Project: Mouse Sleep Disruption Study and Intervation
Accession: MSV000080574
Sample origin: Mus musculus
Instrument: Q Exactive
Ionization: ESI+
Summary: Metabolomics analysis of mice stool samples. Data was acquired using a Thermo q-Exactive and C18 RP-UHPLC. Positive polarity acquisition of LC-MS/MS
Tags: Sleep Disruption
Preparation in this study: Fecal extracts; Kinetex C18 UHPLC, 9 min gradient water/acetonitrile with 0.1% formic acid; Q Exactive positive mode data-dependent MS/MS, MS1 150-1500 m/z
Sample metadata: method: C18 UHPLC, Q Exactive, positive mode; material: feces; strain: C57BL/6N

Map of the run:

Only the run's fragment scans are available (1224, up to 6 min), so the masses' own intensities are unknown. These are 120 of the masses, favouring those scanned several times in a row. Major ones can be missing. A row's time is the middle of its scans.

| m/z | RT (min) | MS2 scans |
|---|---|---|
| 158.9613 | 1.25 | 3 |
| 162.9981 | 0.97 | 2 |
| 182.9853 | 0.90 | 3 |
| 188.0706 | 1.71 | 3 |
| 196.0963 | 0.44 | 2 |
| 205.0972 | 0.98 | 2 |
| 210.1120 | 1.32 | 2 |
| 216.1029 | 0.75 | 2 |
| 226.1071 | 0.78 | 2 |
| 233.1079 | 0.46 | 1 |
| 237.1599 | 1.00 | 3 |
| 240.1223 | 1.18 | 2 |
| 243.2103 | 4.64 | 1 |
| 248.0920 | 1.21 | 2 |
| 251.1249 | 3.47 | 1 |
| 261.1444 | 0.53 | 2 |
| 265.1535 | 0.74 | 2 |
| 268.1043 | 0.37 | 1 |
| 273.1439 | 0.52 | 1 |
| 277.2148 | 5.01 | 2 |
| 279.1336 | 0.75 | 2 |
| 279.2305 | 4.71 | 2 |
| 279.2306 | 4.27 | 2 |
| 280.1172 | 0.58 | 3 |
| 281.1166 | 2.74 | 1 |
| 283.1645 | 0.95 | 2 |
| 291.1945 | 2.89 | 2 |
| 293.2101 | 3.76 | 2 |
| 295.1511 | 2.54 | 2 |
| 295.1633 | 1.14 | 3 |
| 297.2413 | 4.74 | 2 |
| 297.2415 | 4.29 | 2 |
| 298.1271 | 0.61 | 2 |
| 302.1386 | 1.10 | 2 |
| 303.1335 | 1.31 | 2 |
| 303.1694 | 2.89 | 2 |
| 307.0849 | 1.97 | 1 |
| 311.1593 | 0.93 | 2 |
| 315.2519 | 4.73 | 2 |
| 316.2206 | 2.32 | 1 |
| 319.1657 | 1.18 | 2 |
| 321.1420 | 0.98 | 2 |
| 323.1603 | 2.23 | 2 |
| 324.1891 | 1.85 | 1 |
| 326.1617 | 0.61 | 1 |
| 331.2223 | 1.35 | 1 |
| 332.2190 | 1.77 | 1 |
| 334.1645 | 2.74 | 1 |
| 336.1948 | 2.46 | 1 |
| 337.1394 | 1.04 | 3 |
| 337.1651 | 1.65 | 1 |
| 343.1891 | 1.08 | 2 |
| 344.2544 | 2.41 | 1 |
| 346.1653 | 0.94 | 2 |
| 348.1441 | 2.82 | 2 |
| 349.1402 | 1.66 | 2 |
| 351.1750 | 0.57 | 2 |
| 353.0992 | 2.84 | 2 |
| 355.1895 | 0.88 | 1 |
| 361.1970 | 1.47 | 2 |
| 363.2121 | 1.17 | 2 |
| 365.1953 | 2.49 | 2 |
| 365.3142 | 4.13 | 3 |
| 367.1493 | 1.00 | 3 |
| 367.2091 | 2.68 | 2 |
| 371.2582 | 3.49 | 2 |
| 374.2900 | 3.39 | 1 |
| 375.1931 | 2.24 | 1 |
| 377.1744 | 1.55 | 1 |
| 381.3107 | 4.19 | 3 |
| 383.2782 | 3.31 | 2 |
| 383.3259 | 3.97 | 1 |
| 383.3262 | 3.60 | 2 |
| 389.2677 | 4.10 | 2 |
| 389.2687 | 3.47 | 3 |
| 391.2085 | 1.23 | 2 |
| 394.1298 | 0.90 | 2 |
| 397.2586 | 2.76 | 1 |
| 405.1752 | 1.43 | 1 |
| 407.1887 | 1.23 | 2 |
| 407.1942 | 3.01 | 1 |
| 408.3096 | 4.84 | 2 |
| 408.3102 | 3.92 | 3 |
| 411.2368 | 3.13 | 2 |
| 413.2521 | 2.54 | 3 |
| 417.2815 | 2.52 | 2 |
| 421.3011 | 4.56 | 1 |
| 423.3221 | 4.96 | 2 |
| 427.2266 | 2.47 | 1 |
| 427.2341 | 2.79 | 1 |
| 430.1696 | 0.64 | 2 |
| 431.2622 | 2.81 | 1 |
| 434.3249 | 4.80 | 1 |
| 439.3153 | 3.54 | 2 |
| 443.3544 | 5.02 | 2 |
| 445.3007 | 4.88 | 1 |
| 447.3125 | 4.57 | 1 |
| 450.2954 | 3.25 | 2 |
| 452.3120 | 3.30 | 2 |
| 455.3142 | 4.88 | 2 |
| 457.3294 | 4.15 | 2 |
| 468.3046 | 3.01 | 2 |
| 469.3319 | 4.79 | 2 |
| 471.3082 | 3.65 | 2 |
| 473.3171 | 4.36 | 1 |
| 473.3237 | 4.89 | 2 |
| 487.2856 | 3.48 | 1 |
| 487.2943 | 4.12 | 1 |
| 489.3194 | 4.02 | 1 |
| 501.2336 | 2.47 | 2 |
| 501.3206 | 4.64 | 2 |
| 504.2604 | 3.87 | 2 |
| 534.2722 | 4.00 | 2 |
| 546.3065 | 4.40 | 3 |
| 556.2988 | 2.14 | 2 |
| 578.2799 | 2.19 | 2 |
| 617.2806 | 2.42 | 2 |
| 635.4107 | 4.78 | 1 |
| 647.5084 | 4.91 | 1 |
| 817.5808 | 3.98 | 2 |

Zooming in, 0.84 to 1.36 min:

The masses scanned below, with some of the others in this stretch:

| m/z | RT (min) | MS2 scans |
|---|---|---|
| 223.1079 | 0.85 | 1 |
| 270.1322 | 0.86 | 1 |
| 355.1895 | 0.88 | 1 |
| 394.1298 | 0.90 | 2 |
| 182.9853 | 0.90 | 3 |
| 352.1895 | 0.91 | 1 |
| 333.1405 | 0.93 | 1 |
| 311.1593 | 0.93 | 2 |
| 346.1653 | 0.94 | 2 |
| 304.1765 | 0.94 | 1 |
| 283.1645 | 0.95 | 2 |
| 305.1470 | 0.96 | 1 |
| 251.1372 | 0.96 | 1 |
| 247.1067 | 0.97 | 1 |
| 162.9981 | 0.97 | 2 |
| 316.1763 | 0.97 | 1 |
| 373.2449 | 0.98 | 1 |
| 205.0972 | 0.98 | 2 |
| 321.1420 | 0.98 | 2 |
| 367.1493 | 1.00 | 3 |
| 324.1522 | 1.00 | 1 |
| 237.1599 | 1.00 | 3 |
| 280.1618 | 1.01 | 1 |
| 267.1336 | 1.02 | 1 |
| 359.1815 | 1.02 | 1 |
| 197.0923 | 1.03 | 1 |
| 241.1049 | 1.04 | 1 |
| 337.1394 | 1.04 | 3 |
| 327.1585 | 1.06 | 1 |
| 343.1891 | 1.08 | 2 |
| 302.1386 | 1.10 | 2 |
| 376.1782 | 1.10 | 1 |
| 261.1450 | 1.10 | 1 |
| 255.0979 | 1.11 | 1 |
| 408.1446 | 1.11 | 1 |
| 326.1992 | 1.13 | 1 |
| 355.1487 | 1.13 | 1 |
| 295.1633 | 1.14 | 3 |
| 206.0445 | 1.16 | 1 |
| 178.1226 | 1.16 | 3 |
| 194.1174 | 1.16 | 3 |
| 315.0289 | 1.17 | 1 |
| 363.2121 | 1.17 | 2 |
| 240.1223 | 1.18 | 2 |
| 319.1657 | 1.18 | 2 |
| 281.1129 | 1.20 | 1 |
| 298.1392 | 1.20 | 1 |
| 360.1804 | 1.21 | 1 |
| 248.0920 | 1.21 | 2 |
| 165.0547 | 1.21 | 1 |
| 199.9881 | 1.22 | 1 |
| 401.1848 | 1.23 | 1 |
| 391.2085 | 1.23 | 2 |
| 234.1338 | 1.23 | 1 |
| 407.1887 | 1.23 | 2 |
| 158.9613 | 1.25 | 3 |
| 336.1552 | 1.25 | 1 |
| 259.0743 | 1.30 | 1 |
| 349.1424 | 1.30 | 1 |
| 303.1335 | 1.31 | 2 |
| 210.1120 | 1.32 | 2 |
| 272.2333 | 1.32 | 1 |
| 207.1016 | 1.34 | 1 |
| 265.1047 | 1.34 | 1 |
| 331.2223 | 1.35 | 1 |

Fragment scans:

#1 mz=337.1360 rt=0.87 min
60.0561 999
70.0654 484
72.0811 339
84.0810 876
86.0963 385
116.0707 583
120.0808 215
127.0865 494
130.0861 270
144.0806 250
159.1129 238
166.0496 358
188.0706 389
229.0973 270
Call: Small ions: 144.0806 C10H10N+, 120.0808 C8H10N+, 116.0707 C5H10NO2+, 86.0963 C5H12N+, 84.0810 C5H10N+, 72.0811 C4H10N+, 70.0654 C4H8N+. Often a marker: 120.0808 (phenylalanine immonium), 86.0963 (leucine or isoleucine immonium), 84.0810 (lysine or pipecolate immonium); isomers are possible. Tentative formulas, best first: C14H22N2NaO6+ 0.12. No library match.

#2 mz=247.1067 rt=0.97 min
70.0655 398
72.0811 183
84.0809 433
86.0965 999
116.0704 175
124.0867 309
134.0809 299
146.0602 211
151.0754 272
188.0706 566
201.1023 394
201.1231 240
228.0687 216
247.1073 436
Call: Likely formula C13H14N2O3 ([M+H]+, ion C13H15N2O3+). (p = 0.76).
Assigned peaks:
  70.0655 = C4H8N+ (C9H7NO3 lost)
  72.0811 = C4H10N+ (C9H5NO3 lost)
  84.0809 = C5H10N+ (C8H5NO3 lost)
  116.0704 = C5H10NO2+ (C8H5NO lost)
  146.0602 = C9H8NO+ (C4H7NO2 lost)
  151.0754 = C9H11O2+ (C4H4N2O lost)
  188.0706 = C11H10NO2+ (C2H5NO lost)
  201.1023 = C12H13N2O+ (CH2O2 lost)
  247.1073 = C13H15N2O3+ (precursor)

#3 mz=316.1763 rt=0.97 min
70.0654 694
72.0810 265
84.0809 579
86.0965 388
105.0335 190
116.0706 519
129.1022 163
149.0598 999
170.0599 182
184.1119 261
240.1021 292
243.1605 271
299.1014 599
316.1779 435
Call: Tentative composition C15H26NO6+. The call may need more than this one scan. (p = 0.52).
Assigned peaks:
  70.0654 = C4H8N+
  72.0810 = C4H10N+
  84.0809 = C5H10N+
  86.0965 = C5H12N+
  105.0335 = C7H5O+
  116.0706 = C5H10NO2+
  149.0598 = C9H9O2+
  170.0599 = C11H8NO+
  184.1119 = C13H14N+
  243.1605 = C13H23O4+ (C2H3NO2 lost)
  316.1779 = C15H26NO6+ (precursor)

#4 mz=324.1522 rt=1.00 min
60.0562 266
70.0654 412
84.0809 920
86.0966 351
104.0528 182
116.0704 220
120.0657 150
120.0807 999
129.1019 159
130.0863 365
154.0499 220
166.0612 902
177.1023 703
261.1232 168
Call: Likely formula C15H21N3O5 ([M+H]+, ion C15H22N3O5+). (p = 0.96).
Assigned peaks:
  70.0654 = C4H8N+
  84.0809 = C5H10N+
  86.0966 = C5H12N+
  116.0704 = C5H10NO2+
  120.0657 = C4H10NO3+
  120.0807 = C8H10N+
  129.1019 = C6H13N2O+ (C9H9NO4 lost)
  154.0499 = C7H8NO3+ (C8H14N2O2 lost)
  166.0612 = C7H8N3O2+ (C8H14O3 lost)
  177.1023 = C10H13N2O+ (C5H9NO4 lost)
  261.1232 = C14H17N2O3+ (CH5NO2 lost)
Ranked candidates for C15H21N3O5 [M+H]+:
  Gly-Phe-Thr, CC(O)C(NC(=O)C(Cc1ccccc1)NC(=O)CN)C(=O)O: 10%
  none of these: 90%

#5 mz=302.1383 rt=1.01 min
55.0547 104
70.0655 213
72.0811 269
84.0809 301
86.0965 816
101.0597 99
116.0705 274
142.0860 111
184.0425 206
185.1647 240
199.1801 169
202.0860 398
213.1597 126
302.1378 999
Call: Tentative composition C17H20NO4+. (p = 0.63).
Assigned peaks:
  55.0547 = C4H7+
  70.0655 = C4H8N+
  72.0811 = C4H10N+
  84.0809 = C5H10N+
  86.0965 = C5H12N+
  101.0597 = C5H9O2+
  116.0705 = C5H10NO2+ (C12H10O2 lost)
  142.0860 = C7H12NO2+ (C10H8O2 lost)
  202.0860 = C12H12NO2+ (C5H8O2 lost)
  302.1378 = C17H20NO4+ (precursor)

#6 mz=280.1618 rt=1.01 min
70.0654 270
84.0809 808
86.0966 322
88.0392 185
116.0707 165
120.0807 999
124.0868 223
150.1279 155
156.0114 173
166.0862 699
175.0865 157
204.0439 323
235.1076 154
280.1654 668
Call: Small ions: 150.1279 C10H16N+, 116.0707 C5H10NO2+, 88.0392 C3H6NO2+, 86.0966 C5H12N+, 84.0809 C5H10N+, 70.0654 C4H8N+. Often a marker: 86.0966 (leucine or isoleucine immonium), 84.0809 (lysine or pipecolate immonium), 70.0654 (proline immonium); isomers are possible. Formula: undetermined. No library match.

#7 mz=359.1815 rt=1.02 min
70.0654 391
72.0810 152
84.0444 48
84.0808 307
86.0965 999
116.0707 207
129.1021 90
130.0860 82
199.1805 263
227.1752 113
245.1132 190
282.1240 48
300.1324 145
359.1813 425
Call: Tentative composition C16H27N2O7+. The call may need more than this one scan. (p = 0.51).
Assigned peaks:
  70.0654 = C4H8N+
  72.0810 = C4H10N+
  84.0444 = C4H6NO+
  84.0808 = C5H10N+
  86.0965 = C5H12N+
  116.0707 = C5H10NO2+
  129.1021 = C6H13N2O+
  199.1805 = C11H23N2O+ (C5H4O6 lost)
  227.1752 = C12H23N2O2+ (C4H4O5 lost)
  245.1132 = C10H17N2O5+ (C6H10O2 lost)
  300.1324 = C13H20N2O6+•
  359.1813 = C16H27N2O7+ (precursor)

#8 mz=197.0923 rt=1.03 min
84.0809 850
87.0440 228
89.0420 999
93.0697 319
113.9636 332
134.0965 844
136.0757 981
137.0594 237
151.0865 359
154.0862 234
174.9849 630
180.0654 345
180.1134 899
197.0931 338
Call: Likely formula C9H12N2O3 ([M+H]+, ion C9H13N2O3+). (p = 0.76).
Assigned peaks:
  84.0809 = C5H10N+ (C4H3NO3 lost)
  87.0440 = C4H7O2+ (C5H6N2O lost)
  93.0697 = C7H9+ (C2H4N2O3 lost)
  136.0757 = C8H10NO+ (CH3NO2 lost)
  137.0594 = C8H9O2+ (CH4N2O lost)
  151.0865 = C8H11N2O+ (CH2O2 lost)
  154.0862 = C8H12NO2+ (HNCO lost)
  180.0654 = C9H10NO3+ (NH3 lost)
  197.0931 = C9H13N2O3+ (precursor)

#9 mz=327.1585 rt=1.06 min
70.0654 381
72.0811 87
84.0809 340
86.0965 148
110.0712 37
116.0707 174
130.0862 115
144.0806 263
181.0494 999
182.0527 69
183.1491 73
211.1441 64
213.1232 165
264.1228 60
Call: Small ions: 144.0806 C10H10N+, 116.0707 C5H10NO2+, 86.0965 C5H12N+, 84.0809 C5H10N+, 72.0811 C4H10N+, 70.0654 C4H8N+. Often a marker: 84.0809 (lysine or pipecolate immonium), 70.0654 (proline immonium); isomers are possible. Formula: undetermined. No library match.

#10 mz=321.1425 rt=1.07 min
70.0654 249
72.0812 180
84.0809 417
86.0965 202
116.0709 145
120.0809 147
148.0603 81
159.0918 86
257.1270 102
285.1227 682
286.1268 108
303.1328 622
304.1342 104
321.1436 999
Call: [M+H]+ of C16H20N2O5; a weak lead is Cc1ncc(CO)c(Cc2nc(C)c(O)c(CO)c2CO)c1O or something close to it. (p = 0.50).
Assigned peaks:
  70.0654 = C4H8N+
  72.0812 = C4H10N+
  84.0809 = C5H10N+
  86.0965 = C5H12N+
  116.0709 = C5H10NO2+
  120.0809 = C8H10N+
  148.0603 = C5H10NO4+ (C11H11NO lost)
  159.0918 = C10H11N2+ (C6H10O5 lost)
  257.1270 = C15H17N2O2+ (CH2O2 + H2O lost)
  285.1227 = C16H17N2O3+ (2 H2O lost)
  303.1328 = C16H19N2O4+ (H2O lost)
  321.1436 = C16H21N2O5+ (precursor)
Ranked candidates for C16H20N2O5 [M+H]+:
  Cc1ncc(CO)c(Cc2nc(C)c(O)c(CO)c2CO)c1O: 33%
  CC1=C(O)C(=CO)C(CO)=CN1Cc1cnc(C)c(O)c1CO: 13%
  Cc1ncc(CO)c(CO)c1Oc1c(C)ncc(CO)c1CO: 8%
  Cc1ncc(Cc2nc(C)c(O)c(CO)c2CO)c(CO)c1O: 4%
  Cc1ncc(COCc2c(CO)cnc(C)c2O)c(CO)c1O: 3%
  none of these: 39%

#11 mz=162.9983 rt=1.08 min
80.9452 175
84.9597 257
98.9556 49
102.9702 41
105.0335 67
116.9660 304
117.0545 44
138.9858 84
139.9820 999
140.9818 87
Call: Reads as inorganic or metal-containing ion. A better scan would help confirm this. (p = 0.76)

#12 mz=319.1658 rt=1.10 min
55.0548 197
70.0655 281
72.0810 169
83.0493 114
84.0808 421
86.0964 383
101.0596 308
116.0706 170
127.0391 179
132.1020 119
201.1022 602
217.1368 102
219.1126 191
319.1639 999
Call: Tentative composition C17H23N2O4+. (p = 0.74).
Assigned peaks:
  55.0548 = C4H7+
  70.0655 = C4H8N+
  72.0810 = C4H10N+
  83.0493 = C5H7O+
  84.0808 = C5H10N+
  86.0964 = C5H12N+
  101.0596 = C5H9O2+
  116.0706 = C5H10NO2+
  127.0391 = C6H7O3+ (C11H16N2O lost)
  132.1020 = C6H14NO2+ (C11H9NO2 lost)
  201.1022 = C12H13N2O+ (C5H10O3 lost)
  219.1126 = C12H15N2O2+ (C5H8O2 lost)
  319.1639 = C17H23N2O4+ (precursor)

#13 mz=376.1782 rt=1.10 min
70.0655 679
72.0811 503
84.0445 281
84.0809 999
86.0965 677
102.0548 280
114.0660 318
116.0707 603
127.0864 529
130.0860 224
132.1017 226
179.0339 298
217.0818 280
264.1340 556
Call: Small ions: 116.0707 C5H10NO2+, 102.0548 C4H8NO2+, 86.0965 C5H12N+, 84.0809 C5H10N+, 84.0445 C4H6NO+, 72.0811 C4H10N+, 70.0655 C4H8N+. Often a marker: 86.0965 (leucine or isoleucine immonium), 84.0809 (lysine or pipecolate immonium), 84.0445 (glutamate or glutamine fragment); isomers are possible. Formula: undetermined. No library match.

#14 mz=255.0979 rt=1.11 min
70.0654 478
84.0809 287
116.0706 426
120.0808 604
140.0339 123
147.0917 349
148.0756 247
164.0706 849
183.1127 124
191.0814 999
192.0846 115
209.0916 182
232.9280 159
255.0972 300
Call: Ion formula C11H15N2O5+; adduct and structure open. (p = 0.99). Class: Carboxylic acids and derivatives.
Assigned peaks:
  70.0654 = C4H8N+ (C7H7NO5 lost)
  84.0809 = C5H10N+ (C6H5NO5 lost)
  116.0706 = C5H10NO2+ (C6H5NO3 lost)
  120.0808 = C8H10N+ (C3H5NO5 lost)
  140.0339 = C6H6NO3+ (C5H9NO2 lost)
  147.0917 = C9H11N2+ (C2H4O5 lost)
  148.0756 = C9H10NO+ (C2H5NO4 lost)
  164.0706 = C9H10NO2+ (C2H5NO3 lost)
  183.1127 = C9H15N2O2+ (C2O3 lost)
  191.0814 = C10H11N2O2+ (CH2O2 + H2O lost)
  209.0916 = C10H13N2O3+ (CH2O2 lost)
  255.0972 = C11H15N2O5+ (precursor)

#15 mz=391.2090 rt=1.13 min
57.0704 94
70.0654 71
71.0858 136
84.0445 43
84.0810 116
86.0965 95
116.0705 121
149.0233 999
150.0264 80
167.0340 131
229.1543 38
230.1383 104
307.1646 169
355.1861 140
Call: Small ions: 116.0705 C5H10NO2+, 86.0965 C5H12N+, 84.0810 C5H10N+, 71.0858 C5H11+, 70.0654 C4H8N+, 57.0704 C4H9+. Formula: undetermined. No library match.

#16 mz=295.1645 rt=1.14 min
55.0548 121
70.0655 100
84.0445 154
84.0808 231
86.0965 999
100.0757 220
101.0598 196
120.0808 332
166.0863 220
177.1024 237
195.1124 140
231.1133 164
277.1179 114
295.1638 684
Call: Likely formula C15H22N2O4 ([M+H]+, ion C15H23N2O4+). (p = 0.70).
Assigned peaks:
  55.0548 = C4H7+
  70.0655 = C4H8N+
  84.0445 = C4H6NO+
  84.0808 = C5H10N+
  86.0965 = C5H12N+
  100.0757 = C5H10NO+ (C10H13NO3 lost)
  101.0598 = C5H9O2+ (C10H14N2O2 lost)
  120.0808 = C8H10N+ (C7H13NO4 lost)
  166.0863 = C9H12NO2+ (C6H11NO2 lost)
  177.1024 = C10H13N2O+ (C5H10O3 lost)
  195.1124 = C10H15N2O2+ (C5H8O2 lost)
  231.1133 = C13H15N2O2+
  295.1638 = C15H23N2O4+ (precursor)

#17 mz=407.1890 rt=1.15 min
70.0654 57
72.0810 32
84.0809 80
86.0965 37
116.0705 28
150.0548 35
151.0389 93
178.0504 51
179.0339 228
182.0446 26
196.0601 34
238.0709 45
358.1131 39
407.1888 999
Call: Small ions: 116.0705 C5H10NO2+, 86.0965 C5H12N+, 84.0809 C5H10N+, 72.0810 C4H10N+, 70.0654 C4H8N+. Often a marker: 86.0965 (leucine or isoleucine immonium), 84.0809 (lysine or pipecolate immonium), 70.0654 (proline immonium); isomers are possible. Formula: undetermined. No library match.

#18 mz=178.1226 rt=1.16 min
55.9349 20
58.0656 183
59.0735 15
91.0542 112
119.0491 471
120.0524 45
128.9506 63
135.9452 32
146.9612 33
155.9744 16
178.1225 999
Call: [M]+ of C11H16NO; a weak lead is trimethyl(phenacyl)azanium, C[N+](C)(C)CC(=O)c1ccccc1 or something close to it. (p = 0.51).
Assigned peaks:
  58.0656 = C3H8N+ (C8H8O lost)
  91.0542 = C7H7+ (C4H9NO lost)
  119.0491 = C8H7O+ (C3H9N lost)
  178.1225 = C11H16NO+ (precursor)
Ranked candidates for C11H16NO [M]+:
  trimethyl(phenacyl)azanium, C[N+](C)(C)CC(=O)c1ccccc1: 44%
  none of these: 56%

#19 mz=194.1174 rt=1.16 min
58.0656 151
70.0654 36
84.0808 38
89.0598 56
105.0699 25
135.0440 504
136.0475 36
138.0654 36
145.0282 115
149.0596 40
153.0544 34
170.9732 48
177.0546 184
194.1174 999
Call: Tentative composition C11H16NO2+. (p = 0.79).
Assigned peaks:
  58.0656 = C3H8N+ (C8H8O2 lost)
  70.0654 = C4H8N+ (C7H8O2 lost)
  84.0808 = C5H10N+ (C6H6O2 lost)
  105.0699 = C8H9+ (C3H7NO2 lost)
  135.0440 = C8H7O2+ (C3H9N lost)
  149.0596 = C9H9O2+ (C2H7N lost)
  194.1174 = C11H16NO2+ (precursor)
Ranked candidates for C11H16NO2 [M]+:
  (4-carboxyphenyl)methyl-trimethylazanium, C[N+](C)(C)Cc1ccc(C(=O)O)cc1: 16%
  none of these: 84%

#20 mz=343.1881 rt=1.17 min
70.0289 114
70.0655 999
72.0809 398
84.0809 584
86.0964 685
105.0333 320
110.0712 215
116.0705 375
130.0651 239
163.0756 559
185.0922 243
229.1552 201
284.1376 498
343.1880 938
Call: Likely formula C17H22N6O2 ([M+H]+, ion C17H23N6O2+). A better scan would help confirm this. (p = 0.85).
Assigned peaks:
  70.0289 = C3H4NO+
  70.0655 = C4H8N+
  72.0809 = C4H10N+
  84.0809 = C5H10N+
  86.0964 = C5H12N+
  105.0333 = C7H5O+
  110.0712 = C5H8N3+
  116.0705 = C5H10NO2+
  130.0651 = C9H8N+
  163.0756 = C10H11O2+ (C7H12N6 lost)
  343.1880 = C17H23N6O2+ (precursor)
Ranked candidates for C17H22N6O2 [M+H]+:
  NC(N)=NCCCC1NC(=O)C(Cc2c[nH]c3ccccc23)NC1=O: 40%
  none of these: 60%

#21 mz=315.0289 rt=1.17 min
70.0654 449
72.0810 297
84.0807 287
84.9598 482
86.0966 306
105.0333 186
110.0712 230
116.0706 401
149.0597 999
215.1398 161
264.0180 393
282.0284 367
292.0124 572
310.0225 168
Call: Small ions: 86.0966 C5H12N+, 84.0807 C5H10N+, 72.0810 C4H10N+, 70.0654 C4H8N+. Often a marker: 86.0966 (leucine or isoleucine immonium), 84.0807 (lysine or pipecolate immonium), 70.0654 (proline immonium); isomers are possible. Formula: undetermined. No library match.

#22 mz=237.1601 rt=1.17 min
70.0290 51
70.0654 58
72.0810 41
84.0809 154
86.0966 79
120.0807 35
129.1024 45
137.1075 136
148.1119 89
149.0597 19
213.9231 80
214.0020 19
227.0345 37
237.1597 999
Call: Tentative composition C13H21N2O2+. A better scan would help confirm this. (p = 0.72).
Assigned peaks:
  70.0290 = C3H4NO+ (C10H17NO lost)
  70.0654 = C4H8N+ (C9H13NO2 lost)
  72.0810 = C4H10N+ (C9H11NO2 lost)
  84.0809 = C5H10N+ (C8H11NO2 lost)
  86.0966 = C5H12N+ (C8H9NO2 lost)
  120.0807 = C8H10N+ (C5H11NO2 lost)
  129.1024 = C6H13N2O+ (C7H8O lost)
  137.1075 = C8H13N2+ (C5H8O2 lost)
  148.1119 = C10H14N+ (C3H7NO2 lost)
  149.0597 = C9H9O2+ (C4H12N2 lost)
  237.1597 = C13H21N2O2+ (precursor)

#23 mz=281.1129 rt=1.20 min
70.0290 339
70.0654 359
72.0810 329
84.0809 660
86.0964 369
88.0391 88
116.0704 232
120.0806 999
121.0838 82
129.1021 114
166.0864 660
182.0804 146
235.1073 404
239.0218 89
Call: [M+H]+ of C13H16N2O5; probably Asp-Phe, NC(CC(=O)O)C(=O)NC(Cc1ccccc1)C(=O)O or a near isomer. (p = 0.73). Class: Carboxylic acids and derivatives.
Assigned peaks:
  70.0290 = C3H4NO+
  70.0654 = C4H8N+
  72.0810 = C4H10N+
  84.0809 = C5H10N+ (C8H7NO5 lost)
  86.0964 = C5H12N+ (C8H5NO5 lost)
  88.0391 = C3H6NO2+ (C10H11NO3 lost)
  116.0704 = C5H10NO2+ (C8H7NO3 lost)
  120.0806 = C8H10N+ (C5H7NO5 lost)
  129.1021 = C6H13N2O+ (C7H4O4 lost)
  166.0864 = C9H12NO2+ (C4H5NO3 lost)
  182.0804 = C9H12NO3+ (C4H5NO2 lost)
  235.1073 = C12H15N2O3+ (CH2O2 lost)
Ranked candidates for C13H16N2O5 [M+H]+:
  Asp-Phe, NC(CC(=O)O)C(=O)NC(Cc1ccccc1)C(=O)O: 47%
  beta-aspartyl-phenylalanine, NC(CC(=O)NC(Cc1ccccc1)C(=O)O)C(=O)O: 8%
  none of these: 45%

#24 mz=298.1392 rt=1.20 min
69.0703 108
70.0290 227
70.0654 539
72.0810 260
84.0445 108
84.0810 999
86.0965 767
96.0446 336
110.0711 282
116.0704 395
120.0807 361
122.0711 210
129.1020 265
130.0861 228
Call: Appears at about the same time as scan 23, and the two masses fit one molecule, C13H16N2O5, as [M+H]+ there and [M+NH4]+ here. So this ion is probably C13H20N3O5+.
Assigned peaks:
  69.0703 = C5H9+
  70.0290 = C3H4NO+
  70.0654 = C4H8N+
  72.0810 = C4H10N+
  84.0445 = C4H6NO+
  84.0810 = C5H10N+
  86.0965 = C5H12N+
  96.0446 = C5H6NO+
  110.0711 = C5H8N3+ (C8H12O5 lost)
  116.0704 = C5H10NO2+ (C8H10N2O3 lost)
  120.0807 = C8H10N+ (C5H10N2O5 lost)
  122.0711 = C6H8N3+ (C7H12O5 lost)
  129.1020 = C6H13N2O+ (C7H7NO4 lost)

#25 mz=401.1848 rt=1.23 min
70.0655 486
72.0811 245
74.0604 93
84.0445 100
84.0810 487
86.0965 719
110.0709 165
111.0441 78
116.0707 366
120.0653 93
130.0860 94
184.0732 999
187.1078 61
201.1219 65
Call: Small ions: 120.0653 C4H10NO3+, 116.0707 C5H10NO2+, 86.0965 C5H12N+, 84.0810 C5H10N+, 84.0445 C4H6NO+, 74.0604 C3H8NO+, 72.0811 C4H10N+, 70.0655 C4H8N+. Often a marker: 84.0810 (lysine or pipecolate immonium), 70.0655 (proline immonium); isomers are possible. Formula: undetermined. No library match.

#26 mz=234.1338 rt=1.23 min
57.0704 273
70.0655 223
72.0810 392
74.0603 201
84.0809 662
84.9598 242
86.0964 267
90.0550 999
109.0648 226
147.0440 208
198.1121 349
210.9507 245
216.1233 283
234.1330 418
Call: Likely formula C10H19NO5 ([M+H]+, ion C10H20NO5+). (p = 0.93).
Assigned peaks:
  57.0704 = C4H9+ (C6H11NO5 lost)
  70.0655 = C4H8N+ (C6H12O5 lost)
  72.0810 = C4H10N+ (C6H10O5 lost)
  74.0603 = C3H8NO+ (C7H12O4 lost)
  84.0809 = C5H10N+ (C5H10O5 lost)
  86.0964 = C5H12N+ (C5H8O5 lost)
  90.0550 = C3H8NO2+ (C7H12O3 lost)
  109.0648 = C7H9O+
  198.1121 = C10H16NO3+ (2 H2O lost)
  216.1233 = C10H18NO4+ (H2O lost)
  234.1330 = C10H20NO5+ (precursor)
Ranked candidates for C10H19NO5 [M+H]+:
  CC(O)C(C)(C)C(O)C(=O)NCCC(=O)O: 36%
  none of these: 64%

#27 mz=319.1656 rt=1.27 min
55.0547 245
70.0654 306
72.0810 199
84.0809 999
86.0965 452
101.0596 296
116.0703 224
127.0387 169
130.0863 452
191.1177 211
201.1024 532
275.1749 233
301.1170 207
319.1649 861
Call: Tentative composition C17H23N2O4+. (p = 0.74).
Assigned peaks:
  55.0547 = C4H7+
  70.0654 = C4H8N+
  72.0810 = C4H10N+
  84.0809 = C5H10N+
  86.0965 = C5H12N+
  101.0596 = C5H9O2+
  116.0703 = C5H10NO2+
  127.0387 = C6H7O3+ (C11H16N2O lost)
  191.1177 = C11H15N2O+ (C6H8O3 lost)
  201.1024 = C12H13N2O+ (C5H10O3 lost)
  275.1749 = C16H23N2O2+ (CO2 lost)
  319.1649 = C17H23N2O4+ (precursor)

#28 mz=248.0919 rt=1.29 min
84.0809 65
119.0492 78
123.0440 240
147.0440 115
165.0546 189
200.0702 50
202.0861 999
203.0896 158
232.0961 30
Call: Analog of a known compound (O=C(O)C(Cc1ccc(O)cc1)Nc1ccc(O)cc1); mass difference -26.0157, -C2H2. That gives C13H13NO4 ([M+H]+). The formula is firmer than the structure.
Assigned peaks:
  119.0492 = C8H7O+ (C5H7NO3 lost)
  123.0440 = C7H7O2+ (C6H7NO2 lost)
  147.0440 = C9H7O2+ (C4H7NO2 lost)
  165.0546 = C9H9O3+ (C4H5NO lost)
  202.0861 = C12H12NO2+ (CH2O2 lost)

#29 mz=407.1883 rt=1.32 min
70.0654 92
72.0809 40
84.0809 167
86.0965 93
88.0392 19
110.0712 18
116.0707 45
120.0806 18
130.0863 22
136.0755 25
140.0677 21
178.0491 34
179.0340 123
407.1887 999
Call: Small ions: 120.0806 C8H10N+, 116.0707 C5H10NO2+, 88.0392 C3H6NO2+, 86.0965 C5H12N+, 84.0809 C5H10N+, 72.0809 C4H10N+, 70.0654 C4H8N+. Often a marker: 86.0965 (leucine or isoleucine immonium), 84.0809 (lysine or pipecolate immonium), 70.0654 (proline immonium); isomers are possible. Formula: undetermined. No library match.

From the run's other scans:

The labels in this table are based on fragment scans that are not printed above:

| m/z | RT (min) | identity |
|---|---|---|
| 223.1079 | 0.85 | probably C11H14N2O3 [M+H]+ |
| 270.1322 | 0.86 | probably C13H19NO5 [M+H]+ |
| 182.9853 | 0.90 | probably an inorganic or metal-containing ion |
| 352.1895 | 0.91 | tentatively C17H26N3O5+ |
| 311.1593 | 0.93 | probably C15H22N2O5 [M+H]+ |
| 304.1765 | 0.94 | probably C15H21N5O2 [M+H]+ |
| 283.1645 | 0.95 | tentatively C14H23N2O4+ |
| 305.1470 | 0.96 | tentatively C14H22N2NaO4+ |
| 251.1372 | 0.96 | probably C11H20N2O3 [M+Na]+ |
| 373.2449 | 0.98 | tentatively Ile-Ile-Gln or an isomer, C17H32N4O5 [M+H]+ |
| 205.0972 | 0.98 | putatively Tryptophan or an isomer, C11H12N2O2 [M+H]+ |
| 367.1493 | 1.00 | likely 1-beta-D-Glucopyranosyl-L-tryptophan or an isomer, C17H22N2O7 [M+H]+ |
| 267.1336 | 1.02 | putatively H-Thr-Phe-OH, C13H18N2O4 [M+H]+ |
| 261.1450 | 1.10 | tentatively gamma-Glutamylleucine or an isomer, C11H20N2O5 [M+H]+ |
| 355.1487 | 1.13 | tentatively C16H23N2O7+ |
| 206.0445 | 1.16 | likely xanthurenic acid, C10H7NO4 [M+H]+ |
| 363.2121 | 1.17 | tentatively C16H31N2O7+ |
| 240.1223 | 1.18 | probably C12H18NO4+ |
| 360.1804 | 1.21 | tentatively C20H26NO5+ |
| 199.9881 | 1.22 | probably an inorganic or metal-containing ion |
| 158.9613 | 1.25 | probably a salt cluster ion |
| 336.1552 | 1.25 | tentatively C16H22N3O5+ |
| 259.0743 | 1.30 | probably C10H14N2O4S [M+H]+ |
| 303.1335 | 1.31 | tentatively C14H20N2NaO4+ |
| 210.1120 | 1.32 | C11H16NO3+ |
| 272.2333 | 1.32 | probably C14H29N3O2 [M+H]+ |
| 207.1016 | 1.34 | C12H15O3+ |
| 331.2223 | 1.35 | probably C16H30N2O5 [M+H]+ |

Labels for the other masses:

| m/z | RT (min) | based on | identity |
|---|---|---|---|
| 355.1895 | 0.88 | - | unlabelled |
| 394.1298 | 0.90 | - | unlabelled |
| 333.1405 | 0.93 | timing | probably [M+Na]+ of the molecule that gives 311.1593 (C15H22N2O5) |
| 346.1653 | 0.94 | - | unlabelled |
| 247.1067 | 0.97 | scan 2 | probably C13H14N2O3 [M+H]+ |
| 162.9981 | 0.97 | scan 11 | probably an inorganic or metal-containing ion |
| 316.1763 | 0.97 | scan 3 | tentatively C15H26NO6+ |
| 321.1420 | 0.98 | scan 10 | tentatively Cc1ncc(CO)c(Cc2nc(C)c(O)c(CO)c2CO)c1O or an isomer, C16H20N2O5 [M+H]+ |
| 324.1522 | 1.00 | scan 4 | probably C15H21N3O5 [M+H]+ |
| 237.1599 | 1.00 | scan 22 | tentatively C13H21N2O2+ |
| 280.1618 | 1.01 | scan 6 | unlabelled |
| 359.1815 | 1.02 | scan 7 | tentatively C16H27N2O7+ |
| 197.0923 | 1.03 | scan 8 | probably C9H12N2O3 [M+H]+ |
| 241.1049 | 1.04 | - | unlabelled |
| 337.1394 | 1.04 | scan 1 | unlabelled |
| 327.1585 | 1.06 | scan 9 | unlabelled |
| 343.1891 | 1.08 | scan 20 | probably C17H22N6O2 [M+H]+ |
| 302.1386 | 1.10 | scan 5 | tentatively C17H20NO4+ |
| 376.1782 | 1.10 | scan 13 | unlabelled |
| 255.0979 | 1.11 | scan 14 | C11H15N2O5+ |
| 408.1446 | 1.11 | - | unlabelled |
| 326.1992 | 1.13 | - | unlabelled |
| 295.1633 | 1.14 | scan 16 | probably C15H22N2O4 [M+H]+ |
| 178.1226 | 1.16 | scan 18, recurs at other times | tentatively trimethyl(phenacyl)azanium or an isomer, C11H16NO [M]+ (perhaps background, or a peak's tail) |
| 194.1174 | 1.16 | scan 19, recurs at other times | tentatively C11H16NO2+ (perhaps background, or a peak's tail) |
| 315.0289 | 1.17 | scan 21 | unlabelled |
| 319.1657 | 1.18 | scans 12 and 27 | tentatively C17H23N2O4+ |
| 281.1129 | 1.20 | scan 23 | likely Asp-Phe or an isomer, C13H16N2O5 [M+H]+ |
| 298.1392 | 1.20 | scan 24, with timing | probably [M+NH4]+ of the molecule that gives 281.1129 (likely Asp-Phe or an isomer) |
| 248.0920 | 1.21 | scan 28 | probably C13H13NO4 [M+H]+ |
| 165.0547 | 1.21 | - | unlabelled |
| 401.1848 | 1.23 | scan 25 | unlabelled |
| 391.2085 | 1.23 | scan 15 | unlabelled |
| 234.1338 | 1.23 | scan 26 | probably C10H19NO5 [M+H]+ |
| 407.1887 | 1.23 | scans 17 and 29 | unlabelled |
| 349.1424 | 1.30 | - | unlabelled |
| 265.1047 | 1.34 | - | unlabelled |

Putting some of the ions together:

- At 0.93 min, 2 masses probably come from one molecule, C15H22N2O5: 311.1593 [M+H]+ and 333.1405 [M+Na]+.
- At 1.20 min, 2 masses probably come from one molecule, likely Asp-Phe or an isomer (C13H16N2O5): 281.1129 [M+H]+ and 298.1392 [M+NH4]+.